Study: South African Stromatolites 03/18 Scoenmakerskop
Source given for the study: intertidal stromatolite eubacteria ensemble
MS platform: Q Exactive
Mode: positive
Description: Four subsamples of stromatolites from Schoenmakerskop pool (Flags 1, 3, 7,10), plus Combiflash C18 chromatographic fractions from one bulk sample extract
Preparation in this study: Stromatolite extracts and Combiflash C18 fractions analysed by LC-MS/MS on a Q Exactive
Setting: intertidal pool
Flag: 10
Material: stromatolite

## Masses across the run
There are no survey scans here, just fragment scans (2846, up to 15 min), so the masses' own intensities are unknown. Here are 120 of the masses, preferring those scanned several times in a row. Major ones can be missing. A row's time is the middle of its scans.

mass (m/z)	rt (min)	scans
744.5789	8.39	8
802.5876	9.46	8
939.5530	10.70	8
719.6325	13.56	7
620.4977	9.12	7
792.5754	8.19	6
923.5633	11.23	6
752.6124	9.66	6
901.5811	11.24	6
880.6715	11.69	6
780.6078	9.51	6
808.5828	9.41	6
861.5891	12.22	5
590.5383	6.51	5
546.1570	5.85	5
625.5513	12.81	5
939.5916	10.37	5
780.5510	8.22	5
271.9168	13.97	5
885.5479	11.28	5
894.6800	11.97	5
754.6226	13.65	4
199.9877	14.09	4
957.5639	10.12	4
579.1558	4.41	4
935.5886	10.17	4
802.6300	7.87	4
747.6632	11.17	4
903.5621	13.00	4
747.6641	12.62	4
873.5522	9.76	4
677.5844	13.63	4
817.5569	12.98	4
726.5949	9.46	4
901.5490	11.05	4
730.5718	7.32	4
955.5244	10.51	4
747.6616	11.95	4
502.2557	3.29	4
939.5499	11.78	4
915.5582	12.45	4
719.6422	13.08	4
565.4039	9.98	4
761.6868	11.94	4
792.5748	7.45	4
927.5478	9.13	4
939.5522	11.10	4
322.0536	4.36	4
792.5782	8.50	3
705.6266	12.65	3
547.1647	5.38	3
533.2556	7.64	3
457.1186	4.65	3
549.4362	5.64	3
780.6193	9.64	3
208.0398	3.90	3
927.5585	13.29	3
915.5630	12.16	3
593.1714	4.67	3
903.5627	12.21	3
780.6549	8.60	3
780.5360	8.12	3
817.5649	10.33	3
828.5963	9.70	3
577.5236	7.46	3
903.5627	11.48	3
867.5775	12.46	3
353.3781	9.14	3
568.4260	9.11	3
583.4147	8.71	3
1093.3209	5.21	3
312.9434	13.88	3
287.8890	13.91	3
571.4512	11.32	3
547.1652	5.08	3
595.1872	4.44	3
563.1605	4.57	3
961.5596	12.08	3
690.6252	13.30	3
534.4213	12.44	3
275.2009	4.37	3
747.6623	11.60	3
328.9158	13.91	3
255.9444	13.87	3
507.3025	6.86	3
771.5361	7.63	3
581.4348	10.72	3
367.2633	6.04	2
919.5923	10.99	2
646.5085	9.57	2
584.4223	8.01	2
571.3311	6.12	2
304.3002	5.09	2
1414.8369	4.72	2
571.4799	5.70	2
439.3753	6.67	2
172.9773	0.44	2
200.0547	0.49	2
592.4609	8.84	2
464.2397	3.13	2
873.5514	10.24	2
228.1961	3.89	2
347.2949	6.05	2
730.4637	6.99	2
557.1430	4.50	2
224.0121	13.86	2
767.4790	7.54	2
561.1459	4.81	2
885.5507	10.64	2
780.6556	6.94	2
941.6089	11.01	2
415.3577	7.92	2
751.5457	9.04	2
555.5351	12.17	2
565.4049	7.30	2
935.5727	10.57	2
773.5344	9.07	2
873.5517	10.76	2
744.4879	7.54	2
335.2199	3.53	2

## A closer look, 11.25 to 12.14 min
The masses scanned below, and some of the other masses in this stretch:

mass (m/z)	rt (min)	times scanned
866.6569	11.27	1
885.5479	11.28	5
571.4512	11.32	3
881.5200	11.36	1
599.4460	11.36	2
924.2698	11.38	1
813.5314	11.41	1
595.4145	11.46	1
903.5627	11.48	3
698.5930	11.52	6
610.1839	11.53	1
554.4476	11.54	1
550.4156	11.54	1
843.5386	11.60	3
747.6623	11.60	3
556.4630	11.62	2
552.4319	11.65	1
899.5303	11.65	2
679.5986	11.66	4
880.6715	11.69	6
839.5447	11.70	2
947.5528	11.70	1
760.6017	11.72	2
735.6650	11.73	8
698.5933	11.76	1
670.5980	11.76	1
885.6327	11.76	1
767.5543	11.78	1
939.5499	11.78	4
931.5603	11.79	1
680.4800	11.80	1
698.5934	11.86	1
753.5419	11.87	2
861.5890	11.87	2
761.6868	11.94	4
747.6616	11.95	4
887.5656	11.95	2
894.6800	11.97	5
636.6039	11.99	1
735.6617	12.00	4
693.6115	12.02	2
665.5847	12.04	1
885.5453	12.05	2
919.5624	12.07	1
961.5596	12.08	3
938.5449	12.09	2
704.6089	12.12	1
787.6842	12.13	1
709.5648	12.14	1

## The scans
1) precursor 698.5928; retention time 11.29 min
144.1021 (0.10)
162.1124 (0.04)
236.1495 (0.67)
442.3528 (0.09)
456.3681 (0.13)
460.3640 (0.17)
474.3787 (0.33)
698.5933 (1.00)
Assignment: DGTS or DGTA betaine lipid; DGTS 31:0; C41H79NO7; [M+H]+.
Peak assignments: m/z 144.1021 C7H14NO2+; m/z 162.1124 C7H16NO3+; m/z 236.1495 C10H22NO5+; m/z 442.3528 C25H48NO5+; m/z 456.3681 C26H50NO5+; m/z 460.3640 C25H50NO6+; m/z 474.3787 C26H52NO6+; m/z 698.5933 C41H80NO7+ precursor

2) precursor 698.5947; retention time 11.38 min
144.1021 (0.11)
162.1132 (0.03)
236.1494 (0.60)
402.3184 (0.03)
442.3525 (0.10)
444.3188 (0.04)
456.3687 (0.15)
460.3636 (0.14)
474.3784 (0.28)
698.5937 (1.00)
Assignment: Fragments are those of a DGTS or DGTA betaine lipid. Mass fits DGTS 31:0, C41H79NO7, as [M+H]+.
Peak assignments: m/z 144.1021 C7H14NO2+; m/z 162.1132 C7H16NO3+; m/z 236.1494 C10H22NO5+; m/z 442.3525 C25H48NO5+; m/z 456.3687 C26H50NO5+; m/z 460.3636 C25H50NO6+; m/z 474.3784 C26H52NO6+; m/z 698.5937 C41H80NO7+ precursor

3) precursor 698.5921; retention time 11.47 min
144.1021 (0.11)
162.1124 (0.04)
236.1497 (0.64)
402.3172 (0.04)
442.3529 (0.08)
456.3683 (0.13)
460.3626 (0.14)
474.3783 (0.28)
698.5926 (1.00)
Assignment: DGTS 31:0, C41H79NO7, [M+H]+; DGTS or DGTA betaine lipid by its class-specific fragments.
Peak assignments: m/z 144.1021 C7H14NO2+; m/z 162.1124 C7H16NO3+; m/z 236.1497 C10H22NO5+; m/z 442.3529 C25H48NO5+; m/z 456.3683 C26H50NO5+; m/z 460.3626 C25H50NO6+; m/z 474.3783 C26H52NO6+; m/z 698.5926 C41H80NO7+ precursor

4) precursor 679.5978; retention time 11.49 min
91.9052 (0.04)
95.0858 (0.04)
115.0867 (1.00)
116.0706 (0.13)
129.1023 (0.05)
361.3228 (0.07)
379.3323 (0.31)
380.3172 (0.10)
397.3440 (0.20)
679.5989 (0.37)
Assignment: Likely formula C41H78N2O5 ([M+H]+, ion C41H79N2O5+). Class: Carboxylic acids and derivatives.
Peak assignments: m/z 95.0858 C7H11+; m/z 115.0867 C5H11N2O+; m/z 116.0706 C5H10NO2+; m/z 129.1023 C6H13N2O+; m/z 361.3228 C23H41N2O+; m/z 379.3323 C23H43N2O2+; m/z 380.3172 C23H42NO3+; m/z 397.3440 C23H45N2O3+; m/z 679.5989 C41H79N2O5+ precursor
Possible structures for C41H78N2O5 [M+H]+ (probability): CCCCCCCCC=CCCCCCCCC(=O)OC(CCCCCCCCCCCCCCC)CC(=O)NC(CCCN)C(=O)O (in silico), p=0.10; CCCCCCCCC=CCCCCCCCC(=O)OC(CCCCCCCCC)CCCCCCCC(=O)NC(CCCN)C(=O)O, p=0.10; other, p=0.80

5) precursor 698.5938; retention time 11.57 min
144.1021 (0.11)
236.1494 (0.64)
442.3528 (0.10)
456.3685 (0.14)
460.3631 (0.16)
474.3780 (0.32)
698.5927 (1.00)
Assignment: Level 3: DGTS 31:0 | C41H79NO7 | [M+H]+.
Peak assignments: m/z 144.1021 C7H14NO2+; m/z 236.1494 C10H22NO5+; m/z 442.3528 C25H48NO5+; m/z 456.3685 C26H50NO5+; m/z 460.3631 C25H50NO6+; m/z 474.3780 C26H52NO6+; m/z 698.5927 C41H80NO7+ precursor

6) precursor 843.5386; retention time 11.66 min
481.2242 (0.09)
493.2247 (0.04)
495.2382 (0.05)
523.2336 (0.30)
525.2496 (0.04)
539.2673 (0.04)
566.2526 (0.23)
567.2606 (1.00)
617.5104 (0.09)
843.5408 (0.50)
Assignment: Tentative composition C53H71N4O5+. A better scan would help confirm this.
Peak assignments: m/z 481.2242 C29H29N4O3+; m/z 493.2247 C30H29N4O3+; m/z 495.2382 C30H31N4O3+; m/z 523.2336 C31H31N4O4+; m/z 525.2496 C31H33N4O4+; m/z 566.2526 C33H34N4O5+•; m/z 567.2606 C33H35N4O5+; m/z 617.5104 C46H65+; m/z 843.5408 C53H71N4O5+ precursor
Possible structures for C53H70N4O5 [M+H]+ (probability): Aristophyll-C, C=Cc1c(C)c2cc3nc(c4c5[nH]c(cc6nc(cc1[nH]2)C(C)=C6CC)c(C)c5C(=O)OC4=O)C(CCC(=O)OCC=C(C)CCCC(C)CCCC(C)CCCC(C)C)C3C, p=0.18; other, p=0.82

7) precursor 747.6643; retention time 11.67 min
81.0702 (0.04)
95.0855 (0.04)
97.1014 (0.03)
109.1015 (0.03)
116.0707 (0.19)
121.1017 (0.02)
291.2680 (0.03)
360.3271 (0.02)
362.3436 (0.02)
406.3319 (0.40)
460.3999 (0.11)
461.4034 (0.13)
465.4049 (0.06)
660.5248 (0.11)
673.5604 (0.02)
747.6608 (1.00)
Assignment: Low-mass fragments fit 116.0707 C5H10NO2+, 109.1015 C8H13+, 97.1014 C7H13+, 95.0855 C7H11+, 81.0702 C6H9+.

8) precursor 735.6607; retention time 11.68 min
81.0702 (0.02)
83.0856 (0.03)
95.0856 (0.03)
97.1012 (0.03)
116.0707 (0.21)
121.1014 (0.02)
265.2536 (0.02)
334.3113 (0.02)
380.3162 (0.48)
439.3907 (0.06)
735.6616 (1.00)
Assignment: Low-mass fragments fit 116.0707 C5H10NO2+, 97.1012 C7H13+, 95.0856 C7H11+, 83.0856 C6H11+. Formula candidates: C45H87N2O5+, score 0.33.

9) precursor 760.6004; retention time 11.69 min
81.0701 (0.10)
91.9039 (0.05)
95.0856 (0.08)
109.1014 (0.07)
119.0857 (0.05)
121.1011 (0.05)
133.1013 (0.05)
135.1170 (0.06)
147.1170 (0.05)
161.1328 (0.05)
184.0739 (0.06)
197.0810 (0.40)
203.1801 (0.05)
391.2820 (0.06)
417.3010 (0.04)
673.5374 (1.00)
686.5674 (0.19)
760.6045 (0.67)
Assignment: Low-mass fragments fit 135.1170 C10H15+, 133.1013 C10H13+, 121.1011 C9H13+, 109.1014 C8H13+, 95.0856 C7H11+, 81.0701 C6H9+.

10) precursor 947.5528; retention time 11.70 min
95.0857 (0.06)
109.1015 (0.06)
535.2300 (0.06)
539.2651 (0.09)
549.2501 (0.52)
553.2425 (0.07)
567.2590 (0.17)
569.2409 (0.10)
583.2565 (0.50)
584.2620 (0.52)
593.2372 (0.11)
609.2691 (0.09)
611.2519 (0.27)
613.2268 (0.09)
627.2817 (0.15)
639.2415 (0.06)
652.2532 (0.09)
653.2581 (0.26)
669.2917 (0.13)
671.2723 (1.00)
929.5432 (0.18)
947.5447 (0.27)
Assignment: Neutral losses: H2O to 929.5432. Low-mass fragments fit 109.1015 C8H13+, 95.0857 C7H11+.

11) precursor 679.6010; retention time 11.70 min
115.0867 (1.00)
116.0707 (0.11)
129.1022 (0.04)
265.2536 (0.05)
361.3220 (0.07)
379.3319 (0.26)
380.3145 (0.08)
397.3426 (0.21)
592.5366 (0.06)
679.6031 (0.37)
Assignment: Likely formula C41H78N2O5 ([M+H]+, ion C41H79N2O5+).
Peak assignments: m/z 115.0867 C5H11N2O+; m/z 116.0707 C5H10NO2+; m/z 129.1022 C6H13N2O+; m/z 265.2536 C18H33O+; m/z 361.3220 C23H41N2O+; m/z 379.3319 C23H43N2O2+; m/z 397.3426 C23H45N2O3+; m/z 679.6031 C41H79N2O5+ precursor
Possible structures for C41H78N2O5 [M+H]+ (probability): CCCCCCCCC=CCCCCCCCC(=O)OC(CCCCCCCCCCCCCCC)CC(=O)NC(CCCN)C(=O)O (in silico), p=0.10; CCCCCCCCC=CCCCCCCCC(=O)OC(CCCCCCCCC)CCCCCCCC(=O)NC(CCCN)C(=O)O, p=0.10; other, p=0.80

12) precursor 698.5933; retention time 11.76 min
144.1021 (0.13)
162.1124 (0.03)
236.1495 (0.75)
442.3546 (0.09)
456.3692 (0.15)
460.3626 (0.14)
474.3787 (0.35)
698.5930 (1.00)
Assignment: DGTS or DGTA betaine lipid; DGTS 31:0; C41H79NO7; [M+H]+.
Peak assignments: m/z 144.1021 C7H14NO2+; m/z 162.1124 C7H16NO3+; m/z 236.1495 C10H22NO5+; m/z 442.3546 C25H48NO5+; m/z 456.3692 C26H50NO5+; m/z 460.3626 C25H50NO6+; m/z 474.3787 C26H52NO6+; m/z 698.5930 C41H80NO7+ precursor

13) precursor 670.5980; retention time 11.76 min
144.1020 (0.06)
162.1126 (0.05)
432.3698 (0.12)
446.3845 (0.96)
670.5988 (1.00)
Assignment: Tentative composition C40H80NO6+.
Peak assignments: m/z 144.1020 C7H14NO2+; m/z 162.1126 C7H16NO3+; m/z 432.3698 C24H50NO5+; m/z 446.3845 C25H52NO5+; m/z 670.5988 C40H80NO6+ precursor

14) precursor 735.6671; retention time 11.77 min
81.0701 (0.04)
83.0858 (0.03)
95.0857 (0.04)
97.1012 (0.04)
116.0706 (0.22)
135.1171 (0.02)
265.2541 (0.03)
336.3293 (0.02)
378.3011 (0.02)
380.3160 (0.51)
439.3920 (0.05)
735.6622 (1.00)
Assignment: Low-mass fragments fit 116.0706 C5H10NO2+, 97.1012 C7H13+, 95.0857 C7H11+, 83.0858 C6H11+, 81.0701 C6H9+.

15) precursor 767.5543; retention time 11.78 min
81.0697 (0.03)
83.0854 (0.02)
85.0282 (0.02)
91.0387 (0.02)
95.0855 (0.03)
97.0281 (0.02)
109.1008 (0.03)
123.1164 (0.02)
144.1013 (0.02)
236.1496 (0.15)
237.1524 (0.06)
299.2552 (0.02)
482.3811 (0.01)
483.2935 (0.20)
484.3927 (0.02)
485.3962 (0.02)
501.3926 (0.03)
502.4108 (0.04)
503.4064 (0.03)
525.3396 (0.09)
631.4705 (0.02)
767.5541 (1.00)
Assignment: Low-mass fragments fit 123.1164 C9H15+, 109.1008 C8H13+, 95.0855 C7H11+, 91.0387 C3H7O3+, 85.0282 C4H5O2+, 83.0854 C6H11+, 81.0697 C6H9+.

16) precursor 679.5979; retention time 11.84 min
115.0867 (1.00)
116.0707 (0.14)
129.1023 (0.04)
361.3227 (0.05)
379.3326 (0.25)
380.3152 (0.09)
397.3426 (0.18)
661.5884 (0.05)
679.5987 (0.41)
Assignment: Likely formula C41H78N2O5 ([M+H]+, ion C41H79N2O5+). Class: Carboxylic acids and derivatives.
Peak assignments: m/z 115.0867 C5H11N2O+; m/z 116.0707 C5H10NO2+; m/z 129.1023 C6H13N2O+; m/z 361.3227 C23H41N2O+; m/z 379.3326 C23H43N2O2+; m/z 380.3152 C23H42NO3+; m/z 397.3426 C23H45N2O3+; m/z 661.5884 C41H77N2O4+ loss of H2O; m/z 679.5987 C41H79N2O5+ precursor
Possible structures for C41H78N2O5 [M+H]+ (probability): CCCCCCCCC=CCCCCCCCC(=O)OC(CCCCCCCCCCCCCCC)CC(=O)NC(CCCN)C(=O)O (in silico), p=0.10; CCCCCCCCC=CCCCCCCCC(=O)OC(CCCCCCCCC)CCCCCCCC(=O)NC(CCCN)C(=O)O, p=0.10; other, p=0.80

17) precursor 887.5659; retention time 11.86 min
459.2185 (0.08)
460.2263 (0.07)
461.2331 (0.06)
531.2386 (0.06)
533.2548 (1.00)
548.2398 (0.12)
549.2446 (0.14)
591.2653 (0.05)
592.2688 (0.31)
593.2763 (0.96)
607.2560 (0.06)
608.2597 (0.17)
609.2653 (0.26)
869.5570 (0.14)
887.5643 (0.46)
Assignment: Tentative composition C55H75N4O6+.
Peak assignments: m/z 531.2386 C33H31N4O3+; m/z 533.2548 C33H33N4O3+; m/z 548.2398 C33H32N4O4+•; m/z 592.2688 C37H38NO6+; m/z 593.2763 C35H37N4O5+; m/z 607.2560 C35H35N4O6+; m/z 869.5570 C55H73N4O5+ loss of H2O; m/z 887.5643 C55H75N4O6+ precursor

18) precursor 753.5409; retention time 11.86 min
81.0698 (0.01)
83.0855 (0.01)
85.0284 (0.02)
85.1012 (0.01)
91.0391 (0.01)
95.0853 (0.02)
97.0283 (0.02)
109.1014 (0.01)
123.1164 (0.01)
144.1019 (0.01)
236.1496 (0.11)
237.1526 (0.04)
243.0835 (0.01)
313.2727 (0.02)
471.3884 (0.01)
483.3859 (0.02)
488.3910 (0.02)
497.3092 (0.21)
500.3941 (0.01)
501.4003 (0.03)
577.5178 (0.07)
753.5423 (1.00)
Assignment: Low-mass fragments fit 123.1164 C9H15+, 109.1014 C8H13+, 95.0853 C7H11+, 91.0391 C3H7O3+, 85.1012 C6H13+, 85.0284 C4H5O2+, 83.0855 C6H11+, 81.0698 C6H9+.

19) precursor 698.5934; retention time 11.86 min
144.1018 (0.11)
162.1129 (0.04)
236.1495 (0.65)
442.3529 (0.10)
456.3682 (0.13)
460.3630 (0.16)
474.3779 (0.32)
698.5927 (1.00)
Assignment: [M+H]+ of DGTS 31:0, C41H79NO7 (rule-based lipid annotation).
Peak assignments: m/z 144.1018 C7H14NO2+; m/z 162.1129 C7H16NO3+; m/z 236.1495 C10H22NO5+; m/z 442.3529 C25H48NO5+; m/z 456.3682 C26H50NO5+; m/z 460.3630 C25H50NO6+; m/z 474.3779 C26H52NO6+; m/z 698.5927 C41H80NO7+ precursor

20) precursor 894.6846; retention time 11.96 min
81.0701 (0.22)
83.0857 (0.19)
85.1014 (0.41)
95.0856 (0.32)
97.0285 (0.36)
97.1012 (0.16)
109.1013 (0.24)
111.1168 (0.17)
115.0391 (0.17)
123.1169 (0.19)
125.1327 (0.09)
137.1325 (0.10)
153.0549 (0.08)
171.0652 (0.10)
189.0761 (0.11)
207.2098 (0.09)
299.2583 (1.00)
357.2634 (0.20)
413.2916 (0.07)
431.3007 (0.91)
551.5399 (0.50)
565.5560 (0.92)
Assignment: Low-mass fragments fit 153.0549 C8H9O3+, 137.1325 C10H17+, 125.1327 C9H17+, 123.1169 C9H15+, 115.0391 C5H7O3+, 111.1168 C8H15+, 109.1013 C8H13+, 97.1012 C7H13+, 97.0285 C5H5O2+, 95.0856 C7H11+, 85.1014 C6H13+, 83.0857 C6H11+, 81.0701 C6H9+.

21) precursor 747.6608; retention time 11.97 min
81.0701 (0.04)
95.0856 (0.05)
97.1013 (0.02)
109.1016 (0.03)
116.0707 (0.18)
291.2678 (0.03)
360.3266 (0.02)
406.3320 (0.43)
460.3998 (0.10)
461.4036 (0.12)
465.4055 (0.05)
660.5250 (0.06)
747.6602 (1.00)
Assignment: Low-mass fragments fit 116.0707 C5H10NO2+, 109.1016 C8H13+, 95.0856 C7H11+, 81.0701 C6H9+. Formula candidates: C46H87N2O5+, score 0.18.

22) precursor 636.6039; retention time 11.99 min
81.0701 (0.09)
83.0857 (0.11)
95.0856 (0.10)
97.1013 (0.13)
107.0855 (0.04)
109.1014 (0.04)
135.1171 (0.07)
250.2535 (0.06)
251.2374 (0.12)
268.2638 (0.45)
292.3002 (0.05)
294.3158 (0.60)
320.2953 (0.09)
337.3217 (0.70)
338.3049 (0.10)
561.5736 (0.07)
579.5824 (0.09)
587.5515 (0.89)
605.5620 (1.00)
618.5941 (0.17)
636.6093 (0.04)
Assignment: Neutral losses: H2O to 618.5941, CH5N to 605.5620. Formula candidates: C39H78N3O3+, score 0.88. The first would be C39H77N3O3 as [M+H]+. Assuming C39H78N3O3+: peaks explained: 618.5941 C39H76N3O2+, 605.5620 C38H73N2O3+, 587.5515 C38H71N2O2+, 579.5824 C37H75N2O2+, 561.5736 C37H73N2O+, 338.3049 C21H40NO2+, 337.3217 C21H41N2O+, 320.2953 C21H38NO+, 294.3158 C20H40N+, 292.3002 C20H38N+, 268.2638 C17H34NO+, 251.2374 C17H31O+, 250.2535 C17H32N+, 135.1171 C10H15+, 109.1014 C8H13+, 107.0855 C8H11+, 97.1013 C7H13+, 95.0856 C7H11+, 83.0857 C6H11+, 81.0701 C6H9+.

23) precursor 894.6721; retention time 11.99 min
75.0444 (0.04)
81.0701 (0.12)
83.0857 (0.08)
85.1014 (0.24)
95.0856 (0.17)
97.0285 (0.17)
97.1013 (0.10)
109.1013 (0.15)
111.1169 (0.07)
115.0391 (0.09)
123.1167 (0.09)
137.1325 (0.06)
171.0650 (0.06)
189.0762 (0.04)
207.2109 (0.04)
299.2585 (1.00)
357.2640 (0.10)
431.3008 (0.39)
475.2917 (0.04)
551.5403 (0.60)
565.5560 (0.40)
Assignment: Low-mass fragments fit 137.1325 C10H17+, 123.1167 C9H15+, 115.0391 C5H7O3+, 111.1169 C8H15+, 109.1013 C8H13+, 97.1013 C7H13+, 97.0285 C5H5O2+, 95.0856 C7H11+, 85.1014 C6H13+, 83.0857 C6H11+, 81.0701 C6H9+.

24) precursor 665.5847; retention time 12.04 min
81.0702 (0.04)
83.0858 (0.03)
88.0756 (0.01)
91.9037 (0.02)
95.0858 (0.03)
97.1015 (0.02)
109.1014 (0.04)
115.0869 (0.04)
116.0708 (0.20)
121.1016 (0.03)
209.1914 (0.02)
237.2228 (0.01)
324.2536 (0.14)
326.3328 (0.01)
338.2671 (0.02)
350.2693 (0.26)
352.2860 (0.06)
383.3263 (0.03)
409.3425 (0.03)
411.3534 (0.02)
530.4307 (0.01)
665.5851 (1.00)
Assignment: Tentative composition C40H77N2O5+. A better scan would help confirm this.
Peak assignments: m/z 81.0702 C6H9+; m/z 83.0858 C6H11+; m/z 88.0756 C4H10NO+; m/z 95.0858 C7H11+; m/z 97.1015 C7H13+; m/z 109.1014 C8H13+; m/z 115.0869 C5H11N2O+; m/z 116.0708 C5H10NO2+; m/z 121.1016 C9H13+; m/z 324.2536 C19H34NO3+; m/z 350.2693 C21H36NO3+; m/z 352.2860 C21H38NO3+; m/z 383.3263 C22H43N2O3+; m/z 409.3425 C24H45N2O3+; m/z 665.5851 C40H77N2O5+ precursor

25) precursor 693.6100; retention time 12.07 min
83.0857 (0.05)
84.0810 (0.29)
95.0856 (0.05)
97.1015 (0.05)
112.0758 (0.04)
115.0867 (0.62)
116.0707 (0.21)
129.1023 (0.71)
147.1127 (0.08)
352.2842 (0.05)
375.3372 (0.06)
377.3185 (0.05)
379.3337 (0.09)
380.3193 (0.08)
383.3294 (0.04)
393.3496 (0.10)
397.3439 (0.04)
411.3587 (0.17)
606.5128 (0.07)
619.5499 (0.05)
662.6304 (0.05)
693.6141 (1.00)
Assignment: Likely formula C42H80N2O5 ([M+H]+, ion C42H81N2O5+). Class: Carboxylic acids and derivatives.
Peak assignments: m/z 83.0857 C6H11+; m/z 84.0810 C5H10N+; m/z 95.0856 C7H11+; m/z 97.1015 C7H13+; m/z 112.0758 C6H10NO+; m/z 115.0867 C5H11N2O+; m/z 116.0707 C5H10NO2+; m/z 129.1023 C6H13N2O+; m/z 147.1127 C6H15N2O2+; m/z 352.2842 C21H38NO3+; m/z 375.3372 C24H43N2O+; m/z 379.3337 C23H43N2O2+; m/z 380.3193 C26H40N2+•; m/z 393.3496 C24H45N2O2+; m/z 397.3439 C23H45N2O3+; m/z 411.3587 C24H47N2O3+; m/z 606.5128 C37H68NO5+ loss of C5H13N; m/z 693.6141 C42H81N2O5+ precursor
Possible structures for C42H80N2O5 [M+H]+ (probability): CCCCCCCCC=CCCCCCCCC(=O)OC(CCCCCCCCCC)CCCCCCCC(=O)NC(CCCN)C(=O)O, p=0.16; CCCCCCCCC=CCCCCCCCC(=O)OC(CCCCCCCCCCCCCCCC)CC(=O)NC(CCCN)C(=O)O (in silico), p=0.06; CCCCCCCCCCCCCCCC(CC(=O)NC(CCCN)C(=O)O)OC(=O)CCCCCCCCCC1CC1CCCCCC, p=0.05; other, p=0.73

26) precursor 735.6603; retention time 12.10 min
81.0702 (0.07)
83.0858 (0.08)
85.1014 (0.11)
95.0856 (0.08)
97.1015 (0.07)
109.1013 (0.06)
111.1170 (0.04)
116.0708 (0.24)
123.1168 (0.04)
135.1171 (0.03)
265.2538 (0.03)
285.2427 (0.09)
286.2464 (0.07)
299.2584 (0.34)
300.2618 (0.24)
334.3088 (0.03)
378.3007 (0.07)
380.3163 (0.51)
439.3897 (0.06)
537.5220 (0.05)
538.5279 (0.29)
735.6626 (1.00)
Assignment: Low-mass fragments fit 135.1171 C10H15+, 123.1168 C9H15+, 116.0708 C5H10NO2+, 111.1170 C8H15+, 109.1013 C8H13+, 97.1015 C7H13+, 95.0856 C7H11+, 85.1014 C6H13+, 83.0858 C6H11+, 81.0702 C6H9+.

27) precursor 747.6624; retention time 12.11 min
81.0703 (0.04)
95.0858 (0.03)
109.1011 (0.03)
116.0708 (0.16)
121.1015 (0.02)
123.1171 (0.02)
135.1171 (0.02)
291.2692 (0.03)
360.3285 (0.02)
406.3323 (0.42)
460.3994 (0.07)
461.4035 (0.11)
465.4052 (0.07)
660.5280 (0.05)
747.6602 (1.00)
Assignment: Low-mass fragments fit 135.1171 C10H15+, 116.0708 C5H10NO2+, 109.1011 C8H13+, 95.0858 C7H11+, 81.0703 C6H9+.

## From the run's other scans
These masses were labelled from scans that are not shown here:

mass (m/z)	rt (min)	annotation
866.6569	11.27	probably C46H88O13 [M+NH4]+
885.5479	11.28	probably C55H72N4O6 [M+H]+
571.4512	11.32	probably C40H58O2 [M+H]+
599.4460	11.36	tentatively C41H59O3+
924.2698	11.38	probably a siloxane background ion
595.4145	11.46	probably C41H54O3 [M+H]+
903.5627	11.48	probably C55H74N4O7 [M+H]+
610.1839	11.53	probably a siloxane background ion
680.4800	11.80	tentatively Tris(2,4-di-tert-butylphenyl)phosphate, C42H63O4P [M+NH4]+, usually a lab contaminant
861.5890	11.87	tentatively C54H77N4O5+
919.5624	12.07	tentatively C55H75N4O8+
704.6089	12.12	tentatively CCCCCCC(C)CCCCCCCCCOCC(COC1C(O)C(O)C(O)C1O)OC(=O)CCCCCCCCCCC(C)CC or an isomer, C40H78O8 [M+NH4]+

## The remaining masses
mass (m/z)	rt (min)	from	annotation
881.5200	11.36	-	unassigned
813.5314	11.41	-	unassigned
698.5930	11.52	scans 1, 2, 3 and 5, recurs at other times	DGTS 31:0, C41H79NO7 [M+H]+ (perhaps background, or a peak's tail)
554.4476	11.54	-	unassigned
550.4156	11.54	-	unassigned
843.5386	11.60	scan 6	tentatively C53H71N4O5+
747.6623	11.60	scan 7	unassigned
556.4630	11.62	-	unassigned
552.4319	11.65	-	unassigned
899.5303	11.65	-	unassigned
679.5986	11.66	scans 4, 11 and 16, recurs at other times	probably C41H78N2O5 [M+H]+ (perhaps background, or a peak's tail)
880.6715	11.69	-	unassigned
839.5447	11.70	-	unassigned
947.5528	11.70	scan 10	unassigned
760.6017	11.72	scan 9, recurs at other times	unassigned (perhaps background, or a peak's tail)
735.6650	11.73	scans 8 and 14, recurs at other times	unassigned (perhaps background, or a peak's tail)
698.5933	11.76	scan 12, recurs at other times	DGTS 31:0, C41H79NO7 [M+H]+ (perhaps background, or a peak's tail)
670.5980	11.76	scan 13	tentatively C40H80NO6+
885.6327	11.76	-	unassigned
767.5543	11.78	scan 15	unassigned
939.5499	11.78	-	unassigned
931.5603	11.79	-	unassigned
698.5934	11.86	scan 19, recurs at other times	DGTS 31:0, C41H79NO7 [M+H]+ (perhaps background, or a peak's tail)
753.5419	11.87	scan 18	unassigned
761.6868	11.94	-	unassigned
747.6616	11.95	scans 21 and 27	unassigned
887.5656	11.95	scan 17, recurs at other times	tentatively C55H75N4O6+ (perhaps background, or a peak's tail)
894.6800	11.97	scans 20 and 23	unassigned
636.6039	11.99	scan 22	unassigned
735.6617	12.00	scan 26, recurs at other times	unassigned (perhaps background, or a peak's tail)
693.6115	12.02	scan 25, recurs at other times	probably C42H80N2O5 [M+H]+ (perhaps background, or a peak's tail)
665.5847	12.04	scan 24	tentatively C40H77N2O5+
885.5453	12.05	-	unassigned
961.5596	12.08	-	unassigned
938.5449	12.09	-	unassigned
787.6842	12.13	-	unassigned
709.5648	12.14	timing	probably [M+Na]+ of the molecule that gives 704.6089 (C40H78O8)

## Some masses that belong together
- At 12.12 min, 2 masses probably come from one molecule, tentatively CCCCCCC(C)CCCCCCCCCOCC(COC1C(O)C(O)C(O)C1O)OC(=O)CCCCCCCCCCC(C)CC or an isomer (C40H78O8): 704.6089 [M+NH4]+ and 709.5648 [M+Na]+.